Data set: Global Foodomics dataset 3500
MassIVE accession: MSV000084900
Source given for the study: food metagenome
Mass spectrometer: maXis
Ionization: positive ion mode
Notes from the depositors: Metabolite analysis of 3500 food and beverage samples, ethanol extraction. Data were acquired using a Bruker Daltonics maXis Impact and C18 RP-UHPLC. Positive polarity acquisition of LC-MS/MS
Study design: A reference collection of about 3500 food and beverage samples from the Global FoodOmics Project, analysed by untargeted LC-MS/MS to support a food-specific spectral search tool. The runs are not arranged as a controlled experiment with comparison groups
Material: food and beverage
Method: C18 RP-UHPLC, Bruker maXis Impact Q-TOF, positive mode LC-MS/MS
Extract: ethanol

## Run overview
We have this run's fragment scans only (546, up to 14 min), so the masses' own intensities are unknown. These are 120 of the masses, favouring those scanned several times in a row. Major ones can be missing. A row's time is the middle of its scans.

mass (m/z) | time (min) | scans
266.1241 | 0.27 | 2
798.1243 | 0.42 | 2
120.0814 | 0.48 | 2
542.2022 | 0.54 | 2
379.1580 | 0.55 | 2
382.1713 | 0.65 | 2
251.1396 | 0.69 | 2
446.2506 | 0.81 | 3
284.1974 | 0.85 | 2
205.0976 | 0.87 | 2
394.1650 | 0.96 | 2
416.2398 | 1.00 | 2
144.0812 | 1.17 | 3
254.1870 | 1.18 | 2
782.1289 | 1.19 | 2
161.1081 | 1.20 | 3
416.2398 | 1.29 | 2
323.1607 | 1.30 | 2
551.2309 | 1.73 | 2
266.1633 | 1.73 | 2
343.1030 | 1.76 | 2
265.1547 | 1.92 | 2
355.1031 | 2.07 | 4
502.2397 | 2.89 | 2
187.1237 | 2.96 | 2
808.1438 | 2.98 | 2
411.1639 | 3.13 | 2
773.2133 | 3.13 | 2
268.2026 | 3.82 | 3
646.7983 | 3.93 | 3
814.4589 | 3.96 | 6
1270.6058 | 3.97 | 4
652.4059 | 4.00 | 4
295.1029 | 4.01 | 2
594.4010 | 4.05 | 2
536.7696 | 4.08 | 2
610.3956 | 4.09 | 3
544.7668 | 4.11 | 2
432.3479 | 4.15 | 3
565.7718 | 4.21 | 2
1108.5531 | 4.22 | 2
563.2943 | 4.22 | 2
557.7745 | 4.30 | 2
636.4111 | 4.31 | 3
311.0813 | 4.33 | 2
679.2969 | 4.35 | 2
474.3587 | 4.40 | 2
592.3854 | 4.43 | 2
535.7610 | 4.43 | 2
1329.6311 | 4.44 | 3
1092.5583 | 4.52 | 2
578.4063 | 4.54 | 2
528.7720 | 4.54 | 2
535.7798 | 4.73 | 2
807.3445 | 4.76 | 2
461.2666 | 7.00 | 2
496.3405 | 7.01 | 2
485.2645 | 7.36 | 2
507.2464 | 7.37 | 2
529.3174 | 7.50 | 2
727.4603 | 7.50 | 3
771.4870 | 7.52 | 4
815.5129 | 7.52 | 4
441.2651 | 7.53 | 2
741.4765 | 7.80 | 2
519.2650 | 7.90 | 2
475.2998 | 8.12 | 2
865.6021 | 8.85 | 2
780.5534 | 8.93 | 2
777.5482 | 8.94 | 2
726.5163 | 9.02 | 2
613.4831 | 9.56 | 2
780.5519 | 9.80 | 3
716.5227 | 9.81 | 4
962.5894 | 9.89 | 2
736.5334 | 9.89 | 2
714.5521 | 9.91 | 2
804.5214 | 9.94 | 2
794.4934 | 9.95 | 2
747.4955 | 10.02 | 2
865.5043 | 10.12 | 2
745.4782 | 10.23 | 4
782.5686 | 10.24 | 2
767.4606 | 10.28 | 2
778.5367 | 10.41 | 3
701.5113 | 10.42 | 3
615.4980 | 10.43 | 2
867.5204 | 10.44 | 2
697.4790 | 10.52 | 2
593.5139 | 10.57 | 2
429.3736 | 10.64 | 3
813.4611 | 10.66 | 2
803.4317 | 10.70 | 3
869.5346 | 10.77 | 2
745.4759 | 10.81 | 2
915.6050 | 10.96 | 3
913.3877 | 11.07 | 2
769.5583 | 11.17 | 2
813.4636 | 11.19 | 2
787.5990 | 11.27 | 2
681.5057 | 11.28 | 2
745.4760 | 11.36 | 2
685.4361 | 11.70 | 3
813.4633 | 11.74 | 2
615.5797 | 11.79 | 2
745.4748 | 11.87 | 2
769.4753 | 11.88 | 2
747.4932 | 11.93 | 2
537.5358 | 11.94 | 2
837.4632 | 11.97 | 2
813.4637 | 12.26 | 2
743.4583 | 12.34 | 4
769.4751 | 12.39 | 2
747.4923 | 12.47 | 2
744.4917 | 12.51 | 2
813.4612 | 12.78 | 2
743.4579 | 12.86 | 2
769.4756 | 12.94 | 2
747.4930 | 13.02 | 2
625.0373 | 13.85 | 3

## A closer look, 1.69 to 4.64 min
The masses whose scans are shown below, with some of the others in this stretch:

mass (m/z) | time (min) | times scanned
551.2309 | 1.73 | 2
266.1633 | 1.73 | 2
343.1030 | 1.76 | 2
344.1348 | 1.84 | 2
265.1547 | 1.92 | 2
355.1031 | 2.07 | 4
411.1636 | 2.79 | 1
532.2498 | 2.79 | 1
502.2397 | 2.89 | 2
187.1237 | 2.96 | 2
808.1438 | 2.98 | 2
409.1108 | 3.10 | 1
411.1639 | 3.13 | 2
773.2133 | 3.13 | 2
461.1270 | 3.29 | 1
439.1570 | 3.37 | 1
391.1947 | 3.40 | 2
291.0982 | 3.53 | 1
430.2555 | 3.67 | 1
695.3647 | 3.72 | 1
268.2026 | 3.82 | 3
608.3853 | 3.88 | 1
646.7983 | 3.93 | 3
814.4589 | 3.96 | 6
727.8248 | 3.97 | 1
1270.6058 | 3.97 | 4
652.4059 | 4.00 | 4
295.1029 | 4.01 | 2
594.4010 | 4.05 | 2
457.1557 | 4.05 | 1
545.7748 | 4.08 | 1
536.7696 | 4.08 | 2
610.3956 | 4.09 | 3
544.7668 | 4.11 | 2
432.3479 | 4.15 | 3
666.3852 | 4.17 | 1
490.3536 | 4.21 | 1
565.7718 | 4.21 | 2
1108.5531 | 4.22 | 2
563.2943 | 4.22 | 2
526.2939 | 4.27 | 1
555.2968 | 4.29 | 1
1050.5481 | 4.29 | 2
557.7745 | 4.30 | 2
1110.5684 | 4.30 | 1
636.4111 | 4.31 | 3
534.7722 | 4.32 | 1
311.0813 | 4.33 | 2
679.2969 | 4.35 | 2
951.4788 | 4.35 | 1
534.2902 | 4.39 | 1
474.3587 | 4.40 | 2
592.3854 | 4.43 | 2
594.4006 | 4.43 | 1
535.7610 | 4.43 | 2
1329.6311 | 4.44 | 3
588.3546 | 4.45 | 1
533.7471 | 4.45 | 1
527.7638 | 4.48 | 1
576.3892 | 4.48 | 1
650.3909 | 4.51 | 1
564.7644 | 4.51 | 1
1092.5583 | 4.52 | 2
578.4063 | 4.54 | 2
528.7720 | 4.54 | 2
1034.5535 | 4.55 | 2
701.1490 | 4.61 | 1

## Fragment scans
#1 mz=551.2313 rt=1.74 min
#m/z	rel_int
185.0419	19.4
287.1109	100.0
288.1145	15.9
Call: Tentative composition C22H40NaO14+. (p = 0.70).
Peak assignments: 287.1109 C11H20NaO7+ | 185.0419 C6H10NaO5+

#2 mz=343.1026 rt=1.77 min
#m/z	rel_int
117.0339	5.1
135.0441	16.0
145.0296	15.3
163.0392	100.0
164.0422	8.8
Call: [M+H]+ of C15H18O9; a weak lead is Caffeic acid hexoside, O=C(C=Cc1ccc(O)c(O)c1)OC1OC(CO)C(O)C(O)C1O or something close to it. (p = 0.60).
Peak assignments: 163.0392 C9H7O3+ | 145.0296 C9H5O2+ | 135.0441 C8H7O2+ | 117.0339 C8H5O+

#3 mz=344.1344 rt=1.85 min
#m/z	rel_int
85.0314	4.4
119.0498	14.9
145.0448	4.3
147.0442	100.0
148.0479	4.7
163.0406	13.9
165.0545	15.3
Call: [M+NH4]+ of C15H18O8; a weak lead is Coumaroyl Hexoside, O=C(C=Cc1ccc(O)cc1)OC1OC(CO)C(O)C(O)C1O or something close to it. (p = 0.57).
Peak assignments: 165.0545 C9H9O3+ | 147.0442 C9H7O2+ | 119.0498 C8H7O+

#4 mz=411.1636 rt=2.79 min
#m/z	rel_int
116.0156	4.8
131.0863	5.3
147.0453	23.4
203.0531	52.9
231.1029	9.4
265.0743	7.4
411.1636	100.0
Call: Ion C18H28NaO9+, likely [M+Na]+ of C18H28O9; structure open. (p = 0.85).
Peak assignments: 411.1636 precursor | 203.0531 C6H12NaO6+ | 147.0453 C9H7O2+ | 131.0863 C10H11+

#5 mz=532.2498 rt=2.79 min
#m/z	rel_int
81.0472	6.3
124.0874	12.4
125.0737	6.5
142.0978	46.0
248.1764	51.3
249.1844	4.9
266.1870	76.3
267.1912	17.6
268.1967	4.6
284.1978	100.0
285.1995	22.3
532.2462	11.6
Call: Tentative composition C23H38N3O11+. (p = 0.60).
Peak assignments: 532.2462 precursor | 284.1978 C14H26N3O3+ | 266.1870 C14H24N3O2+ | 248.1764 C14H22N3O+ | 142.0978 C6H12N3O+ | 124.0874 C6H10N3+

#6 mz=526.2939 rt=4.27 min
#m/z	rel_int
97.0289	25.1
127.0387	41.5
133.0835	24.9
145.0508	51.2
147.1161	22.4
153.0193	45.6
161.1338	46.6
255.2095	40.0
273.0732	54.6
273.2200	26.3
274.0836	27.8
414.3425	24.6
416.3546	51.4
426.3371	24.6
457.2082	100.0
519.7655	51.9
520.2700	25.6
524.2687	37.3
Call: Tentative composition C29H40N3O6+. A better scan would help confirm this.

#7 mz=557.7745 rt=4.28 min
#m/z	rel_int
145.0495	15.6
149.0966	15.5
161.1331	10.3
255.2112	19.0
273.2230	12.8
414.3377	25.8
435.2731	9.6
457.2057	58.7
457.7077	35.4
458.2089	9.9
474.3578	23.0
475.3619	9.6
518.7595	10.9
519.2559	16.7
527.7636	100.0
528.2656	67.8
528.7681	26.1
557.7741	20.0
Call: Losses from the precursor: CH2O to 527.7636. Low-mass fragments fit 161.1331 C12H17+, 149.0966 C10H13O+. No confident formula. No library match.

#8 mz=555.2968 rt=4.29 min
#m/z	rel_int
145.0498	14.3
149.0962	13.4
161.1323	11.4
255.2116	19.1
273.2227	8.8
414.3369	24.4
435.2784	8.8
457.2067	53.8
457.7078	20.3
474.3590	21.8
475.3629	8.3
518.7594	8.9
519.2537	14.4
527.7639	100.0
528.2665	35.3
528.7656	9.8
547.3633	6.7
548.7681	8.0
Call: Low-mass fragments fit 161.1323 C12H17+. No confident formula. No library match.

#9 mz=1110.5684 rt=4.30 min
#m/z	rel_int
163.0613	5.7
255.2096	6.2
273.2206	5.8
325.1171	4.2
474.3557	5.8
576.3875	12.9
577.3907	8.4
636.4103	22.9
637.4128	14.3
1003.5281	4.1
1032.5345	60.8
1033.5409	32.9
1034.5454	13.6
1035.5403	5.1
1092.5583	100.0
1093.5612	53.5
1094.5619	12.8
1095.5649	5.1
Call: Tentative composition C52H86NO24+. The selected precursor is its M+2 isotope peak.

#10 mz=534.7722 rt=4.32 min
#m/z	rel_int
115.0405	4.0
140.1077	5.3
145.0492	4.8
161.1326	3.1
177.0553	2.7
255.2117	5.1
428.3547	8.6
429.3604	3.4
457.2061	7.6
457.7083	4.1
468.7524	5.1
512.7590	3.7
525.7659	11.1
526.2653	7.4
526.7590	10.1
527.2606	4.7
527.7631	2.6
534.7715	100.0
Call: Low-mass fragments fit 161.1326 C12H17+, 140.1077 C8H14NO+. No confident formula. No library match.

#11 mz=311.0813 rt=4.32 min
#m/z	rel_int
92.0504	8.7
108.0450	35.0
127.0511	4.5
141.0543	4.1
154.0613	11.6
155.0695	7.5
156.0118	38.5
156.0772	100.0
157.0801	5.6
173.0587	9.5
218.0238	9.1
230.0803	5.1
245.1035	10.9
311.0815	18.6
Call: Likely Sulfadimethoxine, COc1cc(NS(=O)(=O)c2ccc(N)cc2)nc(OC)n1 (C12H14N4O4S, [M+H]+). (p = 0.79).
Peak assignments: 311.0815 precursor | 245.1035 C12H13N4O2+ | 218.0238 C6H8N3O4S+ (piece *S(=O)(=O)Nc1cc(OC)nc(OC)n1) | 156.0772 C6H10N3O2+ (piece *Nc1cc(OC)nc(OC)n1) | 156.0118 C6H6NO2S+ (piece *S(=O)(=O)c1ccc(N)cc1) | 154.0613 C6H8N3O2+ (piece *Nc1cc(OC)nc(OC)n1) | 141.0543 C7H9O3+ | 127.0511 C5H7N2O2+ | 108.0450 C6H6NO+ | 92.0504 C6H6N+ (piece *c1ccc(N)cc1)
Ranked candidates for C12H14N4O4S [M+H]+: 0.79 Sulfadimethoxine, COc1cc(NS(=O)(=O)c2ccc(N)cc2)nc(OC)n1 | 0.09 sulphamoprine, COc1cc(OC)nc(NS(=O)(=O)c2ccc(N)cc2)n1 | 0.05 Sulfadoxine, COc1ncnc(NS(=O)(=O)c2ccc(N)cc2)c1OC | 0.07 other

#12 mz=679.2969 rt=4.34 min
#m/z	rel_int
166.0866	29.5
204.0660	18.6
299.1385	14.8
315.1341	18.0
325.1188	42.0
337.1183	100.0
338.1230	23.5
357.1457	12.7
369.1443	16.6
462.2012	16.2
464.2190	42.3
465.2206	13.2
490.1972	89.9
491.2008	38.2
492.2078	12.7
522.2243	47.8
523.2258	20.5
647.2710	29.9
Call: Tentatively Hv-NCC-1, COC(=O)C1C(=O)c2c([nH]c(Cc3[nH]c(C=O)c(C)c3CCO)c2C)C1c1[nH]c(CC2NC(=O)C(C(O)CO)=C2C)c(C)c1CCC(=O)O (C35H42N4O10, [M+H]+). (p = 0.69). Class: Tetrapyrroles and derivatives.
Peak assignments: 647.2710 C34H39N4O9+ | 522.2243 C28H32N3O7+ | 490.1972 C27H28N3O6+ | 464.2190 C26H30N3O5+ | 462.2012 C23H30N2O8+• | 369.1443 C20H21N2O5+ | 357.1457 C19H21N2O5+ | 337.1183 C19H17N2O4+ | 325.1188 C18H17N2O4+ | 315.1341 C17H19N2O4+ | 299.1385 C17H19N2O3+ | 204.0660 C11H10NO3+ | 166.0866 C9H12NO2+
Ranked candidates for C35H42N4O10 [M+H]+: 0.69 Hv-NCC-1, COC(=O)C1C(=O)c2c([nH]c(Cc3[nH]c(C=O)c(C)c3CCO)c2C)C1c1[nH]c(CC2NC(=O)C(C(O)CO)=C2C)c(C)c1CCC(=O)O | 0.31 other

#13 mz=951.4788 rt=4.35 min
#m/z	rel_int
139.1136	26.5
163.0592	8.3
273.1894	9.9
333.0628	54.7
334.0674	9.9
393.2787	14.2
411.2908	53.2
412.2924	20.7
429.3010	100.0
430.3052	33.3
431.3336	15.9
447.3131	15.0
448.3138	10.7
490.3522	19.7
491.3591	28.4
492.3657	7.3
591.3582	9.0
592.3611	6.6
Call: Tentative composition C45H75O21+. (p = 0.88).
Peak assignments: 591.3582 C26H55O14+ | 491.3591 C26H51O8+ | 448.3138 C34H40+• | 447.3131 C27H43O5+ | 431.3336 C31H43O+ | 429.3010 C27H41O4+ | 411.2908 C27H39O3+ | 393.2787 C27H37O2+ | 333.0628 C16H13O8+
Ranked candidates for C45H74O21 [M+H]+: 0.15 CC(CCC1(O)OC2CC3C4CCC5CC(OC6OC(CO)C(OC7OC(CO)C(O)C(O)C7O)C(O)C6O)C(O)CC5(C)C4CC(=O)C3(C)C2C1C)COC1OC(CO)C(O)C(O)C1O | 0.85 other

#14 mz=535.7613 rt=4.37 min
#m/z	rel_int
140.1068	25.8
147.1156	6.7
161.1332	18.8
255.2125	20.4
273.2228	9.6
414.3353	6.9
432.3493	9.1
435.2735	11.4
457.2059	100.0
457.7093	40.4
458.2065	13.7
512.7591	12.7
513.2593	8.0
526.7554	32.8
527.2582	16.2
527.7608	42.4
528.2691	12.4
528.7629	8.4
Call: Low-mass fragments fit 161.1332 C12H17+. No confident formula. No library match.

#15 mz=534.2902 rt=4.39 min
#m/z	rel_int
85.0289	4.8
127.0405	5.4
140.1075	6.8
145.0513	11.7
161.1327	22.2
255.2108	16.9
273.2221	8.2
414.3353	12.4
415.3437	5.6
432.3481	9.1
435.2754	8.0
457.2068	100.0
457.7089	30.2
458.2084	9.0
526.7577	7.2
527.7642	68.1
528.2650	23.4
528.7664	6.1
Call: Low-mass fragments fit 161.1327 C12H17+, 145.0513 C7H5N4+, 140.1075 C8H14NO+. No confident formula. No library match.

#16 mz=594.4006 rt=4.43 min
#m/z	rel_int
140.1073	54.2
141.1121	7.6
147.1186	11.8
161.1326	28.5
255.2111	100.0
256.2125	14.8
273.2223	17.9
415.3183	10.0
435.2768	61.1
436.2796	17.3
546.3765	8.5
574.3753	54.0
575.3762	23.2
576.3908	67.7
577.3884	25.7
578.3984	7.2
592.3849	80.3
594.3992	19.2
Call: Ion C33H56NO8+, likely [M+H]+ of C33H55NO8; structure open. (p = 0.88).
Peak assignments: 594.3992 precursor | 576.3908 C33H54NO7+ | 435.2768 C25H39O6+ | 273.2223 C19H29O+ | 255.2111 C19H27+ | 161.1326 C12H17+ | 140.1073 C8H14NO+
Ranked candidates for C33H55NO8 [M+H]+: 0.18 CC1CNC2(OC3CC4C5CCC6CC(OC7OC(CO)C(O)C(O)C7O)CCC6(C)C5CCC4(C)C3C2C)C(O)C1 (in silico) | 0.82 other

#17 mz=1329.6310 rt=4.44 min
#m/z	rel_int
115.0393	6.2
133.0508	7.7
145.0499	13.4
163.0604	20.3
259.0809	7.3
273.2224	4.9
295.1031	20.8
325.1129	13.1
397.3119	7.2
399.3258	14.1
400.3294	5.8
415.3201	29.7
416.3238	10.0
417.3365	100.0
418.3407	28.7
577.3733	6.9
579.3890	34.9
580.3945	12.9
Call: Tentative composition C61H101O31+. (p = 0.53).
Peak assignments: 417.3365 C27H45O3+ | 415.3201 C27H43O3+ | 399.3258 C27H43O2+ | 397.3119 C27H41O2+ | 325.1129 C12H21O10+ | 295.1031 C11H19O9+ | 273.2224 C19H29O+ | 259.0809 C11H15O7+ | 163.0604 C6H11O5+ | 145.0499 C6H9O4+ | 133.0508 C5H9O4+ | 115.0393 C5H7O3+

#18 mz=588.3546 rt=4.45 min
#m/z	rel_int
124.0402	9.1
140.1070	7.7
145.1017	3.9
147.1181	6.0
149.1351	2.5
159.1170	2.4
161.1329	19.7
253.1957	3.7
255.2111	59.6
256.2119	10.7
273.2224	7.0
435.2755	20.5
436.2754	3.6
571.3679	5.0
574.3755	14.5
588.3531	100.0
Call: Low-mass fragments fit 161.1329 C12H17+, 147.1181 C11H15+, 145.1017 C11H13+, 124.0402 C6H6NO2+. No confident formula. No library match.

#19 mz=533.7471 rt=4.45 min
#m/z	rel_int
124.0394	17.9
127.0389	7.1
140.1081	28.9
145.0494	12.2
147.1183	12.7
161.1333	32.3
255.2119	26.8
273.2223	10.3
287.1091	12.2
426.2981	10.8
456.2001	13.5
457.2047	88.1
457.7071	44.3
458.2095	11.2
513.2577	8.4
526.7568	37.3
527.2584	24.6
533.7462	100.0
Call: Low-mass fragments fit 161.1333 C12H17+, 140.1081 C8H14NO+. No confident formula. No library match.

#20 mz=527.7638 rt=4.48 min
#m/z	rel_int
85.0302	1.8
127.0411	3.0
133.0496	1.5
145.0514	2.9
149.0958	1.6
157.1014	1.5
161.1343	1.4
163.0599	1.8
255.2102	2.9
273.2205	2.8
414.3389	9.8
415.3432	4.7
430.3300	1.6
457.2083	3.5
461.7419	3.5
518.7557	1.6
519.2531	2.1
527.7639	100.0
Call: Low-mass fragments fit 157.1014 C12H13+, 145.0514 C7H5N4+. No confident formula. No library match.

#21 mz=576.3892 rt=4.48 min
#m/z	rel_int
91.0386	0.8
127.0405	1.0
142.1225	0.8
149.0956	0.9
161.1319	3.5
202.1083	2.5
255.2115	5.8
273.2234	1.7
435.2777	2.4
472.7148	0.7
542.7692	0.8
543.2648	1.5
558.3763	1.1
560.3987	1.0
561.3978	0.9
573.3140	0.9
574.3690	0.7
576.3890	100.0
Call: Ion C33H54NO7+, likely [M+H]+ of C33H53NO7; structure open. (p = 0.78). Class: Steroids and steroid derivatives. A better scan would help confirm this.
Peak assignments: 576.3890 precursor | 435.2777 C25H39O6+ | 273.2234 C19H29O+ | 255.2115 C19H27+ | 202.1083 C9H16NO4+ | 149.0956 C10H13O+ | 142.1225 C8H16NO+ | 91.0386 C3H7O3+
Ranked candidates for C33H53NO7 [M+H]+: 0.19 3beta-{O-glucopyranosyloxy}-22alphaN-spirosol-5-ene, CC1CCC2(NC1)OC1CC3C4CC=C5CC(OC6OC(CO)C(O)C(O)C6O)CCC5(C)C4CCC3(C)C1C2C | 0.81 other

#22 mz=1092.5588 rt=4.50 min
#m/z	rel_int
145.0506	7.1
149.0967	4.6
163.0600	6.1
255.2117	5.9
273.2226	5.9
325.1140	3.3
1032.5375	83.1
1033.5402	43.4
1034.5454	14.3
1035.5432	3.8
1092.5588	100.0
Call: Tentative composition C52H86NO23+. (p = 0.53).
Peak assignments: 1092.5588 precursor | 1032.5375 C50H82NO21+ | 325.1140 C12H21O10+ | 273.2226 C19H29O+ | 255.2117 C19H27+ | 163.0600 C6H11O5+ | 149.0967 C10H13O+ | 145.0506 C6H9O4+
Ranked candidates for C52H85NO23 [M+H]+: 0.40 CC(=O)OC1CC(C)CNC12OC1CC3C4CCC5CC(OC6OC(CO)C(OC7OC(CO)C(O)C(OC8OCC(O)C(O)C8O)C7OC7OC(CO)C(O)C(O)C7O)C(O)C6O)CCC5(C)C4CCC3(C)C1C2C | 0.60 other

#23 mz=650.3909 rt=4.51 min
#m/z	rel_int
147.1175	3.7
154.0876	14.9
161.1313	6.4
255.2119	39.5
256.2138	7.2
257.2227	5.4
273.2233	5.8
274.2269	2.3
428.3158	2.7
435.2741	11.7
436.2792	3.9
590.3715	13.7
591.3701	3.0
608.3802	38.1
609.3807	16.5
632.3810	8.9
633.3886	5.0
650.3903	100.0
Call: Tentative composition C35H56NO10+. (p = 0.74).
Peak assignments: 650.3903 precursor | 633.3886 C35H55NO9+• | 632.3810 C35H54NO9+ | 608.3802 C33H54NO9+ | 590.3715 C33H52NO8+ | 435.2741 C25H39O6+ | 428.3158 C27H42NO3+ | 273.2233 C19H29O+ | 255.2119 C19H27+ | 154.0876 C8H12NO2+ | 147.1175 C11H15+

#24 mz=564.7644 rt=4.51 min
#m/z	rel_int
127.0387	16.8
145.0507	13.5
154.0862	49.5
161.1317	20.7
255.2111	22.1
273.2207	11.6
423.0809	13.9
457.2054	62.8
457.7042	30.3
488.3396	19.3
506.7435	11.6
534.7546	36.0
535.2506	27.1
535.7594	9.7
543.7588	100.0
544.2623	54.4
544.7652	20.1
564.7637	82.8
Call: Losses from the precursor: CH2O to 534.7546. No confident formula. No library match.

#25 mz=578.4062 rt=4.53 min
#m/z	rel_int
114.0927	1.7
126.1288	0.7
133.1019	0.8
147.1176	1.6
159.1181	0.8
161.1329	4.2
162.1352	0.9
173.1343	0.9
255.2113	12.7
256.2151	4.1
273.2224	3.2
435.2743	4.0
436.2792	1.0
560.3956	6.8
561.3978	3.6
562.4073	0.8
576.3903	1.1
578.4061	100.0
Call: [M+H]+ of C33H55NO7; probably CC1CCC2(NC1)OC1CC3C4CCC5CC(OC6OC(CO)C(O)C(O)C6O)CCC5(C)C4CCC3(C)C1C2C or a near isomer. (p = 0.71).
Peak assignments: 578.4061 precursor | 560.3956 C33H54NO6+ | 435.2743 C25H39O6+ | 273.2224 C19H29O+ | 255.2113 C19H27+ | 161.1329 C12H17+ | 159.1181 C12H15+ | 147.1176 C11H15+ | 133.1019 C10H13+ | 126.1288 C8H16N+ | 114.0927 C6H12NO+

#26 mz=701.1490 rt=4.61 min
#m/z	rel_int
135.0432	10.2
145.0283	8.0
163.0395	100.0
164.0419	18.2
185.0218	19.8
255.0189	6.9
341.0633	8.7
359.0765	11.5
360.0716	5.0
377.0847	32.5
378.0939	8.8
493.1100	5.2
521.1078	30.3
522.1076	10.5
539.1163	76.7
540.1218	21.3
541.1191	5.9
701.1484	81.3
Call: Tentatively 3,4,5-tricaffeoylquinic acid, O=C(C=Cc1ccc(O)c(O)c1)OC1CC(O)(C(=O)O)CC(OC(=O)C=Cc2ccc(O)c(O)c2)C1OC(=O)C=Cc1ccc(O)c(O)c1 (C34H30O15, [M+Na]+). (p = 0.52). Class: Organooxygen compounds.
Peak assignments: 701.1484 precursor | 539.1163 C25H24NaO12+ | 377.0847 C16H18NaO9+ | 341.0633 C16H14NaO7+ | 185.0218 C9H6NaO3+ | 163.0395 C9H7O3+ | 145.0283 C9H5O2+
Ranked candidates for C34H30O15 [M+Na]+: 0.52 3,4,5-tricaffeoylquinic acid, O=C(C=Cc1ccc(O)c(O)c1)OC1CC(O)(C(=O)O)CC(OC(=O)C=Cc2ccc(O)c(O)c2)C1OC(=O)C=Cc1ccc(O)c(O)c1 | 0.11 1,3,5-Tricaffeoylquinic acid, O=C(C=Cc1ccc(O)c(O)c1)OC1CC(OC(=O)C=Cc2ccc(O)c(O)c2)(C(=O)O)CC(OC(=O)C=Cc2ccc(O)c(O)c2)C1O | 0.05 O=C(C=Cc1ccc(O)c(O)c1)OC1CC(OC(=O)C=Cc2ccc(O)c(O)c2)(C(=O)O)CC(O)C1OC(=O)C=Cc1ccc(O)c(O)c1 | 0.05 O=C(C=Cc1ccc(O)c(O)c1)OC1CCC(O)(C(=O)O)C(OC(=O)C=Cc2ccc(O)c(O)c2)C1OC(=O)C=Cc1ccc(O)c(O)c1 | 0.27 other

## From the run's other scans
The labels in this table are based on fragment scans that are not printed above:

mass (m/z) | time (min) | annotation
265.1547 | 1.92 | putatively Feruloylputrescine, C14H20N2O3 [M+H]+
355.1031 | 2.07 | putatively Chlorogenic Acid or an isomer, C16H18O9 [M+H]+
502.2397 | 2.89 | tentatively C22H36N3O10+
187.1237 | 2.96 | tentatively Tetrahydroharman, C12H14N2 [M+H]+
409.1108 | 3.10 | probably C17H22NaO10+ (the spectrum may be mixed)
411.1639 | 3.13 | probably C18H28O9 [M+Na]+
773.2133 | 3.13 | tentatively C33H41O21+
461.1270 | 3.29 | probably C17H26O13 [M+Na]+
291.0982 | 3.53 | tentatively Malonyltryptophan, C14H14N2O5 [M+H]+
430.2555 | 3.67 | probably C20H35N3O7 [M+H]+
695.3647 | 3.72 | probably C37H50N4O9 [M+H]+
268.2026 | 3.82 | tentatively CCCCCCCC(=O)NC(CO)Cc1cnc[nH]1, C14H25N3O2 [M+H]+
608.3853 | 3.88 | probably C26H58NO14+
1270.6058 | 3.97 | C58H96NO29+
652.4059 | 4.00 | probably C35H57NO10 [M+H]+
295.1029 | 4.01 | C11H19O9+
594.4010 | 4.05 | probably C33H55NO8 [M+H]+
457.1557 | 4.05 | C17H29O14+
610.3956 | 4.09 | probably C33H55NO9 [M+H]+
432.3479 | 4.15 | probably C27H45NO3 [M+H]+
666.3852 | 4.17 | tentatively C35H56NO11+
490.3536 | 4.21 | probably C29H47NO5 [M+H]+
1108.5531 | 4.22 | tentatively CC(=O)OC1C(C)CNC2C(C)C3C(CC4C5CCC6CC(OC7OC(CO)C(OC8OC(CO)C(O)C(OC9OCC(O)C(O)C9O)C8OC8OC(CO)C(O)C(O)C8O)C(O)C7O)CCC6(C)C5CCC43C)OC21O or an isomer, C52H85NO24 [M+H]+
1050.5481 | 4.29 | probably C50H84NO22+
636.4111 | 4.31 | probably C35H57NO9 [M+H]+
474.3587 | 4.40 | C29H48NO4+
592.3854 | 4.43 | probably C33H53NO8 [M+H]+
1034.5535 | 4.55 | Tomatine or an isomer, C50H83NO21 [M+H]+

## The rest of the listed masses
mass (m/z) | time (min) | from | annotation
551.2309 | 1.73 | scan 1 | tentatively C22H40NaO14+
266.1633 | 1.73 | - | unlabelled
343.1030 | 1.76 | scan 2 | tentatively Caffeic acid hexoside or an isomer, C15H18O9 [M+H]+
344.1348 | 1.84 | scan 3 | tentatively Coumaroyl Hexoside or an isomer, C15H18O8 [M+NH4]+
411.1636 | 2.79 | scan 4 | probably C18H28O9 [M+Na]+
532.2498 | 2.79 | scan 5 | tentatively C23H38N3O11+
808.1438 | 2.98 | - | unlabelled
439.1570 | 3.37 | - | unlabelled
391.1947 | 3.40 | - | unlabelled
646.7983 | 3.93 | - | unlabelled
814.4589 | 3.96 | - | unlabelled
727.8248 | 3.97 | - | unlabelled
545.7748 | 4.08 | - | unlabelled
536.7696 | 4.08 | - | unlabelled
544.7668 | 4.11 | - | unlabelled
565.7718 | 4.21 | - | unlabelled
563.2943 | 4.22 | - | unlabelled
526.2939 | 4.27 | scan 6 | tentatively C29H40N3O6+
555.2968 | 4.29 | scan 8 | unlabelled
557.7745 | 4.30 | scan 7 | unlabelled
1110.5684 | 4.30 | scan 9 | perhaps an isotope peak of C52H86NO24+
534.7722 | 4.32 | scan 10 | unlabelled
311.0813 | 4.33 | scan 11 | likely Sulfadimethoxine, C12H14N4O4S [M+H]+, often an added standard
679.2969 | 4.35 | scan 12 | tentatively Hv-NCC-1, C35H42N4O10 [M+H]+
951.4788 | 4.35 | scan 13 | tentatively C45H75O21+
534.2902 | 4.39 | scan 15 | unlabelled
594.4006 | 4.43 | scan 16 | probably C33H55NO8 [M+H]+
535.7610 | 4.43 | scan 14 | unlabelled
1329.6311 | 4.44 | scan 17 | tentatively C61H101O31+
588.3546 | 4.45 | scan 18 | unlabelled
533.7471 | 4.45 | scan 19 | unlabelled
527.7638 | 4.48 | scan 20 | unlabelled
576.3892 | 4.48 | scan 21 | probably C33H53NO7 [M+H]+
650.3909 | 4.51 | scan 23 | tentatively C35H56NO10+
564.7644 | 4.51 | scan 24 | unlabelled
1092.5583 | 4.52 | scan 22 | tentatively C52H86NO23+
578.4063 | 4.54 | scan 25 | likely CC1CCC2(NC1)OC1CC3C4CCC5CC(OC6OC(CO)C(O)C(O)C6O)CCC5(C)C4CCC3(C)C1C2C or an isomer, C33H55NO7 [M+H]+
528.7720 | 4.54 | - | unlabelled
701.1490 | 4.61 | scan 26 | tentatively 3,4,5-tricaffeoylquinic acid, C34H30O15 [M+Na]+